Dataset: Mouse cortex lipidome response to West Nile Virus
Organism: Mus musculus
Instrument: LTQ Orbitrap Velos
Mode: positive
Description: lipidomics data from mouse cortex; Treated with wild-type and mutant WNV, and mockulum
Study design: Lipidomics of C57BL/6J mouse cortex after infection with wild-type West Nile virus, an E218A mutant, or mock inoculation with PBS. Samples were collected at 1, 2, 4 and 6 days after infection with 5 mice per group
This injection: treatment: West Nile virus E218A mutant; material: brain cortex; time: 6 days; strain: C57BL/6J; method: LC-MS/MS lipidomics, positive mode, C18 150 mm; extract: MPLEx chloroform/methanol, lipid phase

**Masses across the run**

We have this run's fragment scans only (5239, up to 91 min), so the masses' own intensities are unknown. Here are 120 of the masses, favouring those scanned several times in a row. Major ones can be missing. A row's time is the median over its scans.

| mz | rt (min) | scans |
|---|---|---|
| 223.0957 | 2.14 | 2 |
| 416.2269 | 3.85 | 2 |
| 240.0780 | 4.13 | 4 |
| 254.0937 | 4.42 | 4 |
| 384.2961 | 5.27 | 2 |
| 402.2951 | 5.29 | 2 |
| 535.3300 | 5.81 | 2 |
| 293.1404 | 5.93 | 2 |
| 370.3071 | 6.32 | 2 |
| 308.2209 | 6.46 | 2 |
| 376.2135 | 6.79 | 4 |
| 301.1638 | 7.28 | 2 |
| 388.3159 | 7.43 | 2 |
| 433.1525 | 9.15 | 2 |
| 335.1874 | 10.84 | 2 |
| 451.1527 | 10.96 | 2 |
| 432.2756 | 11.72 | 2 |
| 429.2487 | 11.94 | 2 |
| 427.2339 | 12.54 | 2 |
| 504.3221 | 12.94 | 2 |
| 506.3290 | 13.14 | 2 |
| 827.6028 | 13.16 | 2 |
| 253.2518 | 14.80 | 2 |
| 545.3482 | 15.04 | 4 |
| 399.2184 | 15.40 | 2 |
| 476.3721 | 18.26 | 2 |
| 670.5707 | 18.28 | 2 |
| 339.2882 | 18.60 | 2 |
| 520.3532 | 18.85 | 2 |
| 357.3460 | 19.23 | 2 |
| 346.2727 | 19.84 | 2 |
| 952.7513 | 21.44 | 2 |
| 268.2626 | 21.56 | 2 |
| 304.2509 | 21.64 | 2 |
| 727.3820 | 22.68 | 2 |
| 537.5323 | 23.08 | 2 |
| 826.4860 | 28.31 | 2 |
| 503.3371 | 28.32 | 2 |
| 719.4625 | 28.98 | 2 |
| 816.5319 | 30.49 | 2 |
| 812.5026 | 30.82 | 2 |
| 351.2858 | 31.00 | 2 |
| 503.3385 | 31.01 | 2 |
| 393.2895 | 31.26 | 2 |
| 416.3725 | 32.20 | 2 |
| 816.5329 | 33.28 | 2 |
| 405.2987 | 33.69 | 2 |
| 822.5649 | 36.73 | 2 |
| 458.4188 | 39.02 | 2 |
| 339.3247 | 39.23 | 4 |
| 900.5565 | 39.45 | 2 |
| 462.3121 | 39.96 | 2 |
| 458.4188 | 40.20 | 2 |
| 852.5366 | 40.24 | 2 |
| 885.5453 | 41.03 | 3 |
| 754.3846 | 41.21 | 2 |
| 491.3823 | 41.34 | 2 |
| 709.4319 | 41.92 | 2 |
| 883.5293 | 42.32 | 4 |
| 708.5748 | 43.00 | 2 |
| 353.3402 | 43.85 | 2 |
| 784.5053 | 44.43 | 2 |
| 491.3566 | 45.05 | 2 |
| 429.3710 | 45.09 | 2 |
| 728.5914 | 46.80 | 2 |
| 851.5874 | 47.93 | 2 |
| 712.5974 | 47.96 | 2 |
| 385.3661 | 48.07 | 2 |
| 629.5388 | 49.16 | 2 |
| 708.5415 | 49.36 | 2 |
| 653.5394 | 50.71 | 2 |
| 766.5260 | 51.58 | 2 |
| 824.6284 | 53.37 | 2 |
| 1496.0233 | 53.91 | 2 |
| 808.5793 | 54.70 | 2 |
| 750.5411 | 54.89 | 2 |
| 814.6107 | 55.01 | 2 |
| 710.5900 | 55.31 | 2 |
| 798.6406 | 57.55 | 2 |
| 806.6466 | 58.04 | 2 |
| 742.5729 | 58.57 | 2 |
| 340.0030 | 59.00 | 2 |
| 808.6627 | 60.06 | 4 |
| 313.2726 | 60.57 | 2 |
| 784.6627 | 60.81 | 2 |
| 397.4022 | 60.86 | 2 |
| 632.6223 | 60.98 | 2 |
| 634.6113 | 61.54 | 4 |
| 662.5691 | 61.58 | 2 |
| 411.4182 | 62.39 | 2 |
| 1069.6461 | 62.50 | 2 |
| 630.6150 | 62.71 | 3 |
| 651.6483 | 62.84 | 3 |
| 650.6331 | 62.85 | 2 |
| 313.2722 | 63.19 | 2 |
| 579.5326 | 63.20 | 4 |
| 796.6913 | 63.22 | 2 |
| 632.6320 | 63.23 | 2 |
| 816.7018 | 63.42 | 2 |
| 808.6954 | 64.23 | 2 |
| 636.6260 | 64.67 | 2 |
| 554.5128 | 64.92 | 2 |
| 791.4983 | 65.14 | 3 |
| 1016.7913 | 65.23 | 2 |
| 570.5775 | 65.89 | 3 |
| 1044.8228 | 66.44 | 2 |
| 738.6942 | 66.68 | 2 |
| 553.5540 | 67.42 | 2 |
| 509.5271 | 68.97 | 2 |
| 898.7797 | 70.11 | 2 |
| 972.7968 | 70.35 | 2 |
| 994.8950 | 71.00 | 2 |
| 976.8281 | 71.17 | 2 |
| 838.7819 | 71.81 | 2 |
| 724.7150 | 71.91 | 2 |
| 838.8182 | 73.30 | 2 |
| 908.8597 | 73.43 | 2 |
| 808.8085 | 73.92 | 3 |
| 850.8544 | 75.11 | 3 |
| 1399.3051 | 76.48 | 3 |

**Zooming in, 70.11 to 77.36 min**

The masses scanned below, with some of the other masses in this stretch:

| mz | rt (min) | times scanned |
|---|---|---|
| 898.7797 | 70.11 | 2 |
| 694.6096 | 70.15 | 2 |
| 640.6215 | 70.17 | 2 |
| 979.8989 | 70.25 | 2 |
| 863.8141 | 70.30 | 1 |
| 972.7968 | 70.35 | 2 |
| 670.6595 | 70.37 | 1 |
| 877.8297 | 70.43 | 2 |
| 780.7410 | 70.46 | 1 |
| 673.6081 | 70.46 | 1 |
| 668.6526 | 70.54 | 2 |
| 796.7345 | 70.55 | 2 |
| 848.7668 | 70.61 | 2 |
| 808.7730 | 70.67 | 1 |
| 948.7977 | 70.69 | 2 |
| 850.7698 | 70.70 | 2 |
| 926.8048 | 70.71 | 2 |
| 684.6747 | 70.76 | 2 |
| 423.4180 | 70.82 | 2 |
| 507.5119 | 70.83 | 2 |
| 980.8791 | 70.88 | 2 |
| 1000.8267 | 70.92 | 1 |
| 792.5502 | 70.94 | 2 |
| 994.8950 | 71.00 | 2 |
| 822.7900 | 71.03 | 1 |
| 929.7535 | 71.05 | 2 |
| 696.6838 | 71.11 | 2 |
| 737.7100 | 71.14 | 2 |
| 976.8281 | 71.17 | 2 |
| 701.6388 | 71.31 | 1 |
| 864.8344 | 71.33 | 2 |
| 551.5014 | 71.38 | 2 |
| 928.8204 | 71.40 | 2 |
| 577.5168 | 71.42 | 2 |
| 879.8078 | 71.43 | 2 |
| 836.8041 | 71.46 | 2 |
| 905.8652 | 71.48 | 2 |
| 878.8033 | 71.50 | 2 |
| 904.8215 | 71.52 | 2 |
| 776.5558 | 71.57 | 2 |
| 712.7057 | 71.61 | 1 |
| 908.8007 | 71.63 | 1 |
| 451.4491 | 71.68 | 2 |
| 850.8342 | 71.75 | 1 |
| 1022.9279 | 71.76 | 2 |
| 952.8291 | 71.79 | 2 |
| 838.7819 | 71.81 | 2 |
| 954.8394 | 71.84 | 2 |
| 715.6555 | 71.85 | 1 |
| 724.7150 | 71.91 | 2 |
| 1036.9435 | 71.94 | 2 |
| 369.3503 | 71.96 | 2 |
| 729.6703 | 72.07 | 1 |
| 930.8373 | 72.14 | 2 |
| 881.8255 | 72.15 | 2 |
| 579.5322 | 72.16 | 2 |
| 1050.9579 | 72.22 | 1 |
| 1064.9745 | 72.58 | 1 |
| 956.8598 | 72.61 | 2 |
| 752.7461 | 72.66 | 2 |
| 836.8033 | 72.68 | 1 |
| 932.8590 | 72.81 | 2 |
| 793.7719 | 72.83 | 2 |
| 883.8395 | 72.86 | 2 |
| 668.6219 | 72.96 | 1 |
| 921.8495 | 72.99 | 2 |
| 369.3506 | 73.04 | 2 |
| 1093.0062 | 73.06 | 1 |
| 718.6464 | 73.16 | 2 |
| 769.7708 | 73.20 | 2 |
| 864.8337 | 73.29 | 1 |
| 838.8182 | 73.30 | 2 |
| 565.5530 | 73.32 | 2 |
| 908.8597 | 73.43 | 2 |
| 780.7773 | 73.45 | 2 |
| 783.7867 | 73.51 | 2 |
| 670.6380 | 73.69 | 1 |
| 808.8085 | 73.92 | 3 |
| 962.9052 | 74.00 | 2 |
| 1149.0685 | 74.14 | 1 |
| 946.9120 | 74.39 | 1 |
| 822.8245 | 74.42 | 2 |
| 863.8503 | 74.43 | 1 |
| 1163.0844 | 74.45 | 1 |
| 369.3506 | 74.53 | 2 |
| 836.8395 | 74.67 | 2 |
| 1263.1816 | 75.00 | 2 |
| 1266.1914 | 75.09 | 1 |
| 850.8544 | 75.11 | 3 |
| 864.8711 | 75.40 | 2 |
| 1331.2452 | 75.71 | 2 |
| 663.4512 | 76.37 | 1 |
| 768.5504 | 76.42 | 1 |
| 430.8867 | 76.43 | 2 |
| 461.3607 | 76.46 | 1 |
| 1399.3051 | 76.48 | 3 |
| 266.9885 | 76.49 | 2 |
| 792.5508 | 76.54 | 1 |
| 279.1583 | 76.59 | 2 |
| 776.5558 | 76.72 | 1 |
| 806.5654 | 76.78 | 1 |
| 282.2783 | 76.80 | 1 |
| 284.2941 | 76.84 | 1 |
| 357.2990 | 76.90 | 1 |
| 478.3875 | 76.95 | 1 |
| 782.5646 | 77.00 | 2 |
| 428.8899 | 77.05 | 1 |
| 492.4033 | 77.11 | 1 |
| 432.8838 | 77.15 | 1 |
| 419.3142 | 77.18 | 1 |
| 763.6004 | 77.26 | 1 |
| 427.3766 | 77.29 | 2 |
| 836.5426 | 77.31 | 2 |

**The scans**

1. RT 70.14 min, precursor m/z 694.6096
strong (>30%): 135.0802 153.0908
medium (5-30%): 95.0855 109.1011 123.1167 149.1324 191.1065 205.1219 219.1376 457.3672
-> Ion C46H80NO3+, likely [M+NH4]+ of C46H76O3; structure open. (p = 0.93). Class: Prenol lipids.
Peak assignments:
m/z 457.3672 C30H49O3+
m/z 219.1376 C14H19O2+
m/z 205.1219 C13H17O2+
m/z 191.1065 C12H15O2+
m/z 153.0908 C9H13O2+
m/z 149.1324 C11H17+
m/z 135.0802 C9H11O+
m/z 123.1167 C9H15+
m/z 109.1011 C8H13+
m/z 95.0855 C7H11+
Ranked candidates for C46H76O3 [M+NH4]+:
0.11 CCCCCCCCCCCCCCCCCC(=O)Oc1cc2c(c(C)c1C)OC(C)(CCC=C(C)CCC=C(C)CCC=C(C)C)CC2 (in silico)
0.89 something else

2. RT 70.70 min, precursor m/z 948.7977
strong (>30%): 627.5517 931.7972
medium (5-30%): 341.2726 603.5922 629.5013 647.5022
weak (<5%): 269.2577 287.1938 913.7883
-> Composition C61H106NO6+; not identified further. (p = 0.98).
Peak assignments:
m/z 931.7972 C61H105NO5+•
m/z 647.5022 C43H67O4+
m/z 627.5517 C45H71O+
m/z 341.2726 C23H35NO+•

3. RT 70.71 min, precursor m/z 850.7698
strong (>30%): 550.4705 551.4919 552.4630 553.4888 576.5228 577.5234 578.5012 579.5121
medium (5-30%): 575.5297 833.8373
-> Ion formula probably C53H102NO6+. The selected precursor is its M+2 isotope peak.

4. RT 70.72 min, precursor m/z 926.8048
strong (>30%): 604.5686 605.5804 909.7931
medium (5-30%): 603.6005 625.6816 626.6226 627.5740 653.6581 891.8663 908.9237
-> Composition C59H106NO6+; not identified further. The selected precursor is its M+2 isotope peak.

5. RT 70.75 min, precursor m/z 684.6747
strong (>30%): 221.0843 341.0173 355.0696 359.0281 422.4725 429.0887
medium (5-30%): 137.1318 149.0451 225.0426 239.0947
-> By mass alone: 137.1318 C10H17+.

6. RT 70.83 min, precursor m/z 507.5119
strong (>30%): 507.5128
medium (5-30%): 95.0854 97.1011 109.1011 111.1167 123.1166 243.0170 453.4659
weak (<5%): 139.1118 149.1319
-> Ion formula probably C34H67O2+. (p = 0.52).
Peak assignments:
m/z 507.5128 C34H67O2+ precursor
m/z 453.4659 C30H61O2+ (C4H6 lost)
m/z 149.1319 C11H17+
m/z 139.1118 C9H15O+
m/z 123.1166 C9H15+
m/z 111.1167 C8H15+
m/z 109.1011 C8H13+
m/z 97.1011 C7H13+
m/z 95.0854 C7H11+

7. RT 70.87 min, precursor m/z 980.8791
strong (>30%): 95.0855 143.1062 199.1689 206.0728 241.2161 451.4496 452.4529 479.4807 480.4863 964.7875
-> By mass alone: 95.0855 C7H11+.

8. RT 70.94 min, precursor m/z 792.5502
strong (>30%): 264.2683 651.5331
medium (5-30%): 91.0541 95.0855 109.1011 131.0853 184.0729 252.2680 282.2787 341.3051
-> Composition C45H79NO8P+; not identified further. (p = 1.00). Class: Glycerophospholipids.
Peak assignments:
m/z 341.3051 C21H41O3+
m/z 282.2787 C18H36NO+
m/z 264.2683 C18H34N+
m/z 252.2680 C17H34N+
m/z 184.0729 C5H15NO4P+
m/z 131.0853 C10H11+
m/z 109.1011 C8H13+
m/z 95.0855 C7H11+
m/z 91.0541 C7H7+

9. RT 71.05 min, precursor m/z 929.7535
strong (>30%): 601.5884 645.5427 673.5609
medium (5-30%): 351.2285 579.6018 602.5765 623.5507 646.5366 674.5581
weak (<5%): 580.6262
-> Ion C59H102NaO6+, likely [M+Na]+ of C59H102O6; structure open. (p = 0.75).
Peak assignments:
m/z 601.5884 C39H78NaO2+
m/z 351.2285 C22H32NaO2+

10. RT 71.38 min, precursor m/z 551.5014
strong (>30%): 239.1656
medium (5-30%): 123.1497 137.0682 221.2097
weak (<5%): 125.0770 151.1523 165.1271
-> Composition C35H67O4+; not identified further. A better scan would help confirm this.

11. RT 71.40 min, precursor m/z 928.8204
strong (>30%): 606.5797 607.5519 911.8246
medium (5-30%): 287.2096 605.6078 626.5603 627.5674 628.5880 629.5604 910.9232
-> Ion formula probably C59H108NO6+. The selected precursor is its M+2 isotope peak. (p = 0.82)

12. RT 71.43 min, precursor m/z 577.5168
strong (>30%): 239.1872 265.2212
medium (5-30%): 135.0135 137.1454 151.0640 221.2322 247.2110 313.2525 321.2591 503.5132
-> Ion formula probably C37H69O4+. Much of the strong signal is not assigned to this ion.

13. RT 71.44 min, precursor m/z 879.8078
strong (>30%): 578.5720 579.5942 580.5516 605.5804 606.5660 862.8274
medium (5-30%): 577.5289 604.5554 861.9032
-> Ion formula probably C54H107N2O6+. A better scan would help confirm this. (p = 0.75).
Peak assignments:
m/z 604.5554 C38H72N2O3+•
m/z 577.5289 C36H69N2O3+

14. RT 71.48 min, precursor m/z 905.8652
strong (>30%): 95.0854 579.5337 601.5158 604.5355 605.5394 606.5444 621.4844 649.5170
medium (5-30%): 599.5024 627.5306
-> By mass alone: 95.0854 C7H11+.

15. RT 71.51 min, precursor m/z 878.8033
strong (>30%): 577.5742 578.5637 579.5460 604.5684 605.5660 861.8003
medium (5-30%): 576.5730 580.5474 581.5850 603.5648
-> Ion formula probably C55H106NO6+. The selected precursor is its M+2 isotope peak.

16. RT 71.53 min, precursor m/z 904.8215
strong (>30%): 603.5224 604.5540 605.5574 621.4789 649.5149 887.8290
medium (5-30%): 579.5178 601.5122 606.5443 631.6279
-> Ion formula probably C57H108NO6+. The selected precursor is its M+2 isotope peak.

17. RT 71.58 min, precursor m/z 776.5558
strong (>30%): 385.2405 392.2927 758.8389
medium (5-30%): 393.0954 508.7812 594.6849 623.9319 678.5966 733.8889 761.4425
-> Ion formula probably C45H79NO7P+. (p = 0.76). Class: Glycerophospholipids.
Peak assignments:
m/z 392.2927 C20H43NO4P+
m/z 385.2405 C27H31NO+•

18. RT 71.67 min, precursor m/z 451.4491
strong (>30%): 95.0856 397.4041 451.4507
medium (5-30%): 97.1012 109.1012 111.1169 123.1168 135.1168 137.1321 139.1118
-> Ion formula probably C30H59O2+. A better scan would help confirm this. (p = 0.69).
Peak assignments:
m/z 451.4507 C30H59O2+ precursor
m/z 397.4041 C26H53O2+ (C4H6 lost)
m/z 139.1118 C9H15O+
m/z 137.1321 C10H17+
m/z 135.1168 C10H15+
m/z 123.1168 C9H15+
m/z 111.1169 C8H15+
m/z 109.1012 C8H13+
m/z 97.1012 C7H13+
m/z 95.0856 C7H11+

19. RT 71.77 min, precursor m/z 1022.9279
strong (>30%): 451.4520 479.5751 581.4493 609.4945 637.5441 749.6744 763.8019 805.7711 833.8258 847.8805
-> Ion formula probably C63H124NO8+. A better scan would help confirm this.

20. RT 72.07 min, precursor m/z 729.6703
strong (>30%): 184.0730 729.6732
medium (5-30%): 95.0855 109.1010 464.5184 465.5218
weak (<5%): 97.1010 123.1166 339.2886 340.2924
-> By mass alone: 123.1166 C9H15+, 109.1010 C8H13+, 97.1010 C7H13+, 95.0855 C7H11+.

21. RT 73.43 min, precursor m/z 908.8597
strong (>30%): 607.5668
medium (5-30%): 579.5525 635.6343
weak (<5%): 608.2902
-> Lipid: TG 54:0 (C57H110O6, [M+NH4]+). Sum composition; the individual chains are not resolved.
Peak assignments:
m/z 635.6343 C42H83O3+
m/z 607.5668 C39H75O4+

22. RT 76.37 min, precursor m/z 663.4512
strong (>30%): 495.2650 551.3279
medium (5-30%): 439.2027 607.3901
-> Likely Tris(2,4-di-tert-butylphenyl)phosphate, CC(C)(C)c1ccc(OP(=O)(Oc2ccc(C(C)(C)C)cc2C(C)(C)C)Oc2ccc(C(C)(C)C)cc2C(C)(C)C)c(C(C)(C)C)c1 (C42H63O4P, [M+H]+). (p = 0.80). Class: Organic phosphoric acids and derivatives.
Peak assignments:
m/z 607.3901 C38H56O4P+ (C4H8 lost)
m/z 551.3279 C34H48O4P+
m/z 495.2650 C30H40O4P+
m/z 439.2027 C26H32O4P+
Ranked candidates for C42H63O4P [M+H]+:
0.80 Tris(2,4-di-tert-butylphenyl)phosphate, CC(C)(C)c1ccc(OP(=O)(Oc2ccc(C(C)(C)C)cc2C(C)(C)C)Oc2ccc(C(C)(C)C)cc2C(C)(C)C)c(C(C)(C)C)c1
0.04 tris(3,5-ditert-butylphenyl) phosphate, CC(C)(C)c1cc(OP(=O)(Oc2cc(C(C)(C)C)cc(C(C)(C)C)c2)Oc2cc(C(C)(C)C)cc(C(C)(C)C)c2)cc(C(C)(C)C)c1
0.16 something else

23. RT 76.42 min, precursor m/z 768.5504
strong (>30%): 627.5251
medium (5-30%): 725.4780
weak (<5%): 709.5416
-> Ion formula probably C43H79NO8P+. (p = 0.88) Class: Glycerophospholipids.

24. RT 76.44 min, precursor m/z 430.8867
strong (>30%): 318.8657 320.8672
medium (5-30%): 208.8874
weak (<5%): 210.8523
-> Likely inorganic or metal-containing ion. A better scan would help confirm this. (p = 0.78)

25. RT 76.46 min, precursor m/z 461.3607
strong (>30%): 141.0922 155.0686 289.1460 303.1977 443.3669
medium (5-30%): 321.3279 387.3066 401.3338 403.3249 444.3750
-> Ion formula probably C29H49O4+. A better scan would help confirm this. Much of the strong signal is not assigned to this ion.

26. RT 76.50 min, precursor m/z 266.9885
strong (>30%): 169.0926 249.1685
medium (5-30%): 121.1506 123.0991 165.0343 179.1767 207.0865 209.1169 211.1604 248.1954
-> Likely inorganic or metal-containing ion. A better scan would help confirm this. (p = 0.78)

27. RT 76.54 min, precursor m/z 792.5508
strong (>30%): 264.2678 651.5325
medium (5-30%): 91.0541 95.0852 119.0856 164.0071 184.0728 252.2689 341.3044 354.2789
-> Composition C45H79NO8P+; not identified further. (p = 1.00).
Peak assignments:
m/z 354.2789 C24H36NO+
m/z 341.3044 C21H41O3+
m/z 264.2678 C18H34N+
m/z 252.2689 C17H34N+
m/z 184.0728 C5H15NO4P+
m/z 119.0856 C9H11+
m/z 95.0852 C7H11+
m/z 91.0541 C7H7+

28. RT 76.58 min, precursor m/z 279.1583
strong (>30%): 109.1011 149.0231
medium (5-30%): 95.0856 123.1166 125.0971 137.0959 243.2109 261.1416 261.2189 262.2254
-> Tentatively Dibutyl phthalate, CCCCOC(=O)c1ccccc1C(=O)OCCCC or a related isomer (C16H22O4, [M+H]+). (p = 0.55). Class: Benzene and substituted derivatives.
Peak assignments:
m/z 149.0231 C8H5O3+
m/z 137.0959 C9H13O+
m/z 123.1166 C9H15+
m/z 109.1011 C8H13+
m/z 95.0856 C7H11+
Ranked candidates for C16H22O4 [M+H]+:
0.13 Dibutyl phthalate, CCCCOC(=O)c1ccccc1C(=O)OCCCC
0.12 Octyl hydrogen phthalate, CCCCCCCCOC(=O)c1ccccc1C(=O)O
0.04 Diisobutyl phthalate, CC(C)COC(=O)c1ccccc1C(=O)OCC(C)C
0.71 something else

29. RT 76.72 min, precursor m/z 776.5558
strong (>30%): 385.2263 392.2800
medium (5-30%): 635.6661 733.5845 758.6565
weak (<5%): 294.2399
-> Likely the lipid PE 40:5 (C45H80NO8P, [M+H-H2O]+). (p = 0.71).
Peak assignments:
m/z 392.2800 C23H38NO4+
m/z 385.2263 C23H31NO4+•

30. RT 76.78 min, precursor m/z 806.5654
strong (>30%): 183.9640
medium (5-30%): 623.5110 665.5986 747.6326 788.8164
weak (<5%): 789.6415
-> Ion C46H81NO8P+, likely [M+H]+ of C46H80NO8P; structure open. (p = 0.71).
Peak assignments:
m/z 183.9640 C2H3NO7P+

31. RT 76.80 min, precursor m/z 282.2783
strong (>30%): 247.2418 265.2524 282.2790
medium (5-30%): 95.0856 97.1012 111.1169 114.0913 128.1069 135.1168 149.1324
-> A weak lead: FA 18:1 amide, C18H35NO, [M+H]+. (p = 0.53).
Peak assignments:
m/z 282.2790 C18H36NO+ precursor
m/z 265.2524 C18H33O+ (NH3 lost)
m/z 247.2418 C18H31+ (H2O + NH3 lost)
m/z 149.1324 C11H17+
m/z 135.1168 C10H15+
m/z 128.1069 C7H14NO+
m/z 114.0913 C6H12NO+
m/z 111.1169 C8H15+
m/z 97.1012 C7H13+
m/z 95.0856 C7H11+

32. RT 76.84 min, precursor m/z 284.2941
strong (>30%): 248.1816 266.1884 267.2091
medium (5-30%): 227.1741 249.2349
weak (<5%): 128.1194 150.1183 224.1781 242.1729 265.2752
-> Ion formula probably C18H38NO+. Much of the strong signal is not assigned to this ion.

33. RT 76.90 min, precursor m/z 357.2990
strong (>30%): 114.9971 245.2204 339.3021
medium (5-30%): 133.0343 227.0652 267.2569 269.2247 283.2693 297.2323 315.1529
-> Ion formula probably C21H41O4+. A better scan would help confirm this. Much of the strong signal is not assigned to this ion.

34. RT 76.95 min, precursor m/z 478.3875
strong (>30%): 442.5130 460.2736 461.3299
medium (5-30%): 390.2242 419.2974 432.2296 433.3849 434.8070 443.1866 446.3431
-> Ion formula probably C29H52NO4+. A better scan would help confirm this. Much of the strong signal is not assigned to this ion.

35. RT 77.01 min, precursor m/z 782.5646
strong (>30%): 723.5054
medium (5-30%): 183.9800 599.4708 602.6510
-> Ion formula probably C42H82NNaO8P+. Much of the strong signal is not assigned to this ion.

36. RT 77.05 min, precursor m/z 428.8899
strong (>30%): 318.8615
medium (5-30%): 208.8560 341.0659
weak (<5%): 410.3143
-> Composition C9H16Cl6O4P+; not identified further. A better scan would help confirm this.

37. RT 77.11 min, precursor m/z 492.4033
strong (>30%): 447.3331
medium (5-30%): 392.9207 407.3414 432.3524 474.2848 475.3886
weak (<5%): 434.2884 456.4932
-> Ion formula probably C30H54NO4+.

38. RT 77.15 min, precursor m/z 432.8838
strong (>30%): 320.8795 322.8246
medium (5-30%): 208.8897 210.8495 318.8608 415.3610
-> Likely inorganic or metal-containing ion. A better scan would help confirm this. (p = 0.77)

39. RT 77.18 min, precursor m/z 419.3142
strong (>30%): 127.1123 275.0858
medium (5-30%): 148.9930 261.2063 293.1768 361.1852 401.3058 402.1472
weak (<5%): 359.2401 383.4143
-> Ion formula probably C26H43O4+. Much of the strong signal is not assigned to this ion.

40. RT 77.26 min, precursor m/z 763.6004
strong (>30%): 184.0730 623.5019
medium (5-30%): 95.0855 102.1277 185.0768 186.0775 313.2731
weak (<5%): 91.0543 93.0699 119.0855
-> By mass alone: 102.1277 C6H16N+, 95.0855 C7H11+.

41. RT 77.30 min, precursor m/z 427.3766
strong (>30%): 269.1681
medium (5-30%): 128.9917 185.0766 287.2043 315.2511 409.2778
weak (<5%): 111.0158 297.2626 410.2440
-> Composition C26H51O4+; not identified further. A better scan would help confirm this. Much of the strong signal is not assigned to this ion.

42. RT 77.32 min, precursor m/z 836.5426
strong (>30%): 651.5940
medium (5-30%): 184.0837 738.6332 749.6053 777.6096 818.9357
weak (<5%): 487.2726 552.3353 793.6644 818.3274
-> Ion formula probably C46H79NO10P+. A better scan would help confirm this.

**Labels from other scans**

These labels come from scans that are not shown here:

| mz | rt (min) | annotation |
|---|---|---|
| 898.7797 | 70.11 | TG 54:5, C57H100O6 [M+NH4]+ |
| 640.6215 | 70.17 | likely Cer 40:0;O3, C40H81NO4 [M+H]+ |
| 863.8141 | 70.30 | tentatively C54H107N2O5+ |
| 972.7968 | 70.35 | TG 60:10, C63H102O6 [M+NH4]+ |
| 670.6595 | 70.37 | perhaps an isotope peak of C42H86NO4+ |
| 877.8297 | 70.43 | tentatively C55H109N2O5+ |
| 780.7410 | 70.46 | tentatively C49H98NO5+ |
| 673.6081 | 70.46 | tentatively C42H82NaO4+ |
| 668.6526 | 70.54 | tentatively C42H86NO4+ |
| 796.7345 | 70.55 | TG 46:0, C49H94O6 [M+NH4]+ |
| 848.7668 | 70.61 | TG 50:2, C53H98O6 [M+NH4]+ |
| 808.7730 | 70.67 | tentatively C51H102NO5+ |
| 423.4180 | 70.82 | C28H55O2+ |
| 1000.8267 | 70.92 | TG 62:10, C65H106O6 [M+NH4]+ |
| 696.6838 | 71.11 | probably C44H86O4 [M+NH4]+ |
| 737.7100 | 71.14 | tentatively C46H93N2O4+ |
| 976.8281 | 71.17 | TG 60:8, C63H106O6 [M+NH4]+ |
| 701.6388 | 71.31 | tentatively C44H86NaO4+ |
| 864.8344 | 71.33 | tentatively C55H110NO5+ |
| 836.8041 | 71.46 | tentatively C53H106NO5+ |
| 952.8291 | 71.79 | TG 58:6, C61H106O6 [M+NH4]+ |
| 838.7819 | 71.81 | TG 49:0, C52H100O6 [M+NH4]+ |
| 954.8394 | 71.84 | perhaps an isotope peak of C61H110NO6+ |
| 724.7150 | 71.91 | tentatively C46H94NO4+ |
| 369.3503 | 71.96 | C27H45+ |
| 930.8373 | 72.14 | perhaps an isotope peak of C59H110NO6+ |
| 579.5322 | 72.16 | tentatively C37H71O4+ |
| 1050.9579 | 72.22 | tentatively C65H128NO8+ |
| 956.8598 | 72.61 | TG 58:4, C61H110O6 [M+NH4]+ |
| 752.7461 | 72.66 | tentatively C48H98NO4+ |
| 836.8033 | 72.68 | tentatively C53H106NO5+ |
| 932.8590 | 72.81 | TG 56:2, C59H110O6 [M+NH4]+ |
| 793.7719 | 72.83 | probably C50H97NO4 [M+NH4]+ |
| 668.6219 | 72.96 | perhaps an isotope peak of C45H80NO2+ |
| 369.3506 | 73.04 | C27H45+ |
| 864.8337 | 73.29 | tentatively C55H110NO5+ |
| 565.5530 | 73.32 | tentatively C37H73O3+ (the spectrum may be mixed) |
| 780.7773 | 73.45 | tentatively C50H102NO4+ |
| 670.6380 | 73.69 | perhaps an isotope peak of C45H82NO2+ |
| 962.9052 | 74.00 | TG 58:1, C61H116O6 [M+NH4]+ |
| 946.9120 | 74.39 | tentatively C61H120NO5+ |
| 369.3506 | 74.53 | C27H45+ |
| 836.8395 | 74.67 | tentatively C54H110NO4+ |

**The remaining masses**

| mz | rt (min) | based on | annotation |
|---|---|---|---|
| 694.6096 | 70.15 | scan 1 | probably C46H76O3 [M+NH4]+ |
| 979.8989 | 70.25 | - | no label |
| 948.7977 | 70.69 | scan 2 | C61H106NO6+ |
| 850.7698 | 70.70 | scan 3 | perhaps an isotope peak of C53H102NO6+ |
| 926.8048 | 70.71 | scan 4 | perhaps an isotope peak of C59H106NO6+ |
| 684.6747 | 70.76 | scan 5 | no label |
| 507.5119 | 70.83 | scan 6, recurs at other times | tentatively C34H67O2+ (perhaps background, or a peak's tail) |
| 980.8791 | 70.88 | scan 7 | no label |
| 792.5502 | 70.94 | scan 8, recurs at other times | C45H79NO8P+ (perhaps background, or a peak's tail) |
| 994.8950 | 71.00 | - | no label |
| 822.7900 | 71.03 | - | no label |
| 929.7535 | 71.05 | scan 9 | probably C59H102O6 [M+Na]+ |
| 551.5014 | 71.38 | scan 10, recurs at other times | probably C35H67O4+ (perhaps background, or a peak's tail) |
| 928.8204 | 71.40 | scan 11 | perhaps an isotope peak of C59H108NO6+ |
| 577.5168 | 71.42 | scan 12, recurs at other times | tentatively C37H69O4+ (the spectrum may be mixed) (perhaps background, or a peak's tail) |
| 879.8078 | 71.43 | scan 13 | tentatively C54H107N2O6+ |
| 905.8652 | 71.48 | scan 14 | no label |
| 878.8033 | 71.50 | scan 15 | perhaps an isotope peak of C55H106NO6+ |
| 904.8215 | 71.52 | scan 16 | perhaps an isotope peak of C57H108NO6+ |
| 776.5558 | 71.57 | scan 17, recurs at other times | tentatively C45H79NO7P+ (perhaps background, or a peak's tail) |
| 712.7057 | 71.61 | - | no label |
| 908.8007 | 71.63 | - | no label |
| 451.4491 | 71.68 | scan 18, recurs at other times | tentatively C30H59O2+ (perhaps background, or a peak's tail) |
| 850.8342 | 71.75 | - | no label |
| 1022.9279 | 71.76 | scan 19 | tentatively C63H124NO8+ |
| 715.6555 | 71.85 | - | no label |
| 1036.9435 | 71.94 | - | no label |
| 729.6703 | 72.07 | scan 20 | no label |
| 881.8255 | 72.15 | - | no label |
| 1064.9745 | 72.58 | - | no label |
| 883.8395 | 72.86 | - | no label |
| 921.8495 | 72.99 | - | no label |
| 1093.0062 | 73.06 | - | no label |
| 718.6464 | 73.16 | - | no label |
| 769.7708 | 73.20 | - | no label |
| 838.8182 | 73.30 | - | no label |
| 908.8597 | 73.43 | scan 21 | TG 54:0, C57H110O6 [M+NH4]+ |
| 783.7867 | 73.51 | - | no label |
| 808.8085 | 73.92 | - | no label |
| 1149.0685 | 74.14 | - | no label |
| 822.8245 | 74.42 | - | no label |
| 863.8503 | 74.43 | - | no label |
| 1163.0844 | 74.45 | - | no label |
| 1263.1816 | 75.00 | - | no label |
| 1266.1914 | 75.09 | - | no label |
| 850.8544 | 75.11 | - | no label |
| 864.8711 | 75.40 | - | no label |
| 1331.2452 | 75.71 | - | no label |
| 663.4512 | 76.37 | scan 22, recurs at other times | likely Tris(2,4-di-tert-butylphenyl)phosphate, C42H63O4P [M+H]+, usually a lab contaminant (perhaps background, or a peak's tail) |
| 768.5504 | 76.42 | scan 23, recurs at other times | tentatively C43H79NO8P+ (perhaps background, or a peak's tail) |
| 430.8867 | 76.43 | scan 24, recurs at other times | probably an inorganic or metal-containing ion (perhaps background, or a peak's tail) |
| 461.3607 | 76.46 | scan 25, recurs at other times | tentatively C29H49O4+ (the spectrum may be mixed) (perhaps background, or a peak's tail) |
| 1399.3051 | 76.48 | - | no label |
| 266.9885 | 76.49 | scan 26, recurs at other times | probably an inorganic or metal-containing ion (perhaps background, or a peak's tail) |
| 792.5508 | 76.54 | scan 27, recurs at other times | C45H79NO8P+ (perhaps background, or a peak's tail) |
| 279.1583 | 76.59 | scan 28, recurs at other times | tentatively Dibutyl phthalate or an isomer, C16H22O4 [M+H]+, usually a lab contaminant (perhaps background, or a peak's tail) |
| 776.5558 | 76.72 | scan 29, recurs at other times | likely PE 40:5, C45H80NO8P [M+H-H2O]+ (perhaps background, or a peak's tail) |
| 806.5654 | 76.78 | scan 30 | probably C46H80NO8P [M+H]+ |
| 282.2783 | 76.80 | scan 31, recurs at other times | tentatively FA 18:1 amide, C18H35NO [M+H]+, usually a lab contaminant (perhaps background, or a peak's tail) |
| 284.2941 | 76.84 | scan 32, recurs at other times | tentatively C18H38NO+ (the spectrum may be mixed) (perhaps background, or a peak's tail) |
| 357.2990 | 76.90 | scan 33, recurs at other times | tentatively C21H41O4+ (the spectrum may be mixed) (perhaps background, or a peak's tail) |
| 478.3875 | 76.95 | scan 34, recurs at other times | tentatively C29H52NO4+ (the spectrum may be mixed) (perhaps background, or a peak's tail) |
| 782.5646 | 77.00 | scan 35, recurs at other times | tentatively C42H82NNaO8P+ (the spectrum may be mixed) (perhaps background, or a peak's tail) |
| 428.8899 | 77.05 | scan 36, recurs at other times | probably C9H16Cl6O4P+ (perhaps background, or a peak's tail) |
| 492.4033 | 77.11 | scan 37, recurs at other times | tentatively C30H54NO4+ (perhaps background, or a peak's tail) |
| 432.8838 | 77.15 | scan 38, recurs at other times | probably an inorganic or metal-containing ion (perhaps background, or a peak's tail) |
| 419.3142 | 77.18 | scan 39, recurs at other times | tentatively C26H43O4+ (the spectrum may be mixed) (perhaps background, or a peak's tail) |
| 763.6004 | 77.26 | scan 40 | no label |
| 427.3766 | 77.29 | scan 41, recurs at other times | probably C26H51O4+ (the spectrum may be mixed) (perhaps background, or a peak's tail) |
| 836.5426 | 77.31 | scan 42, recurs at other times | tentatively C46H79NO10P+ (perhaps background, or a peak's tail) |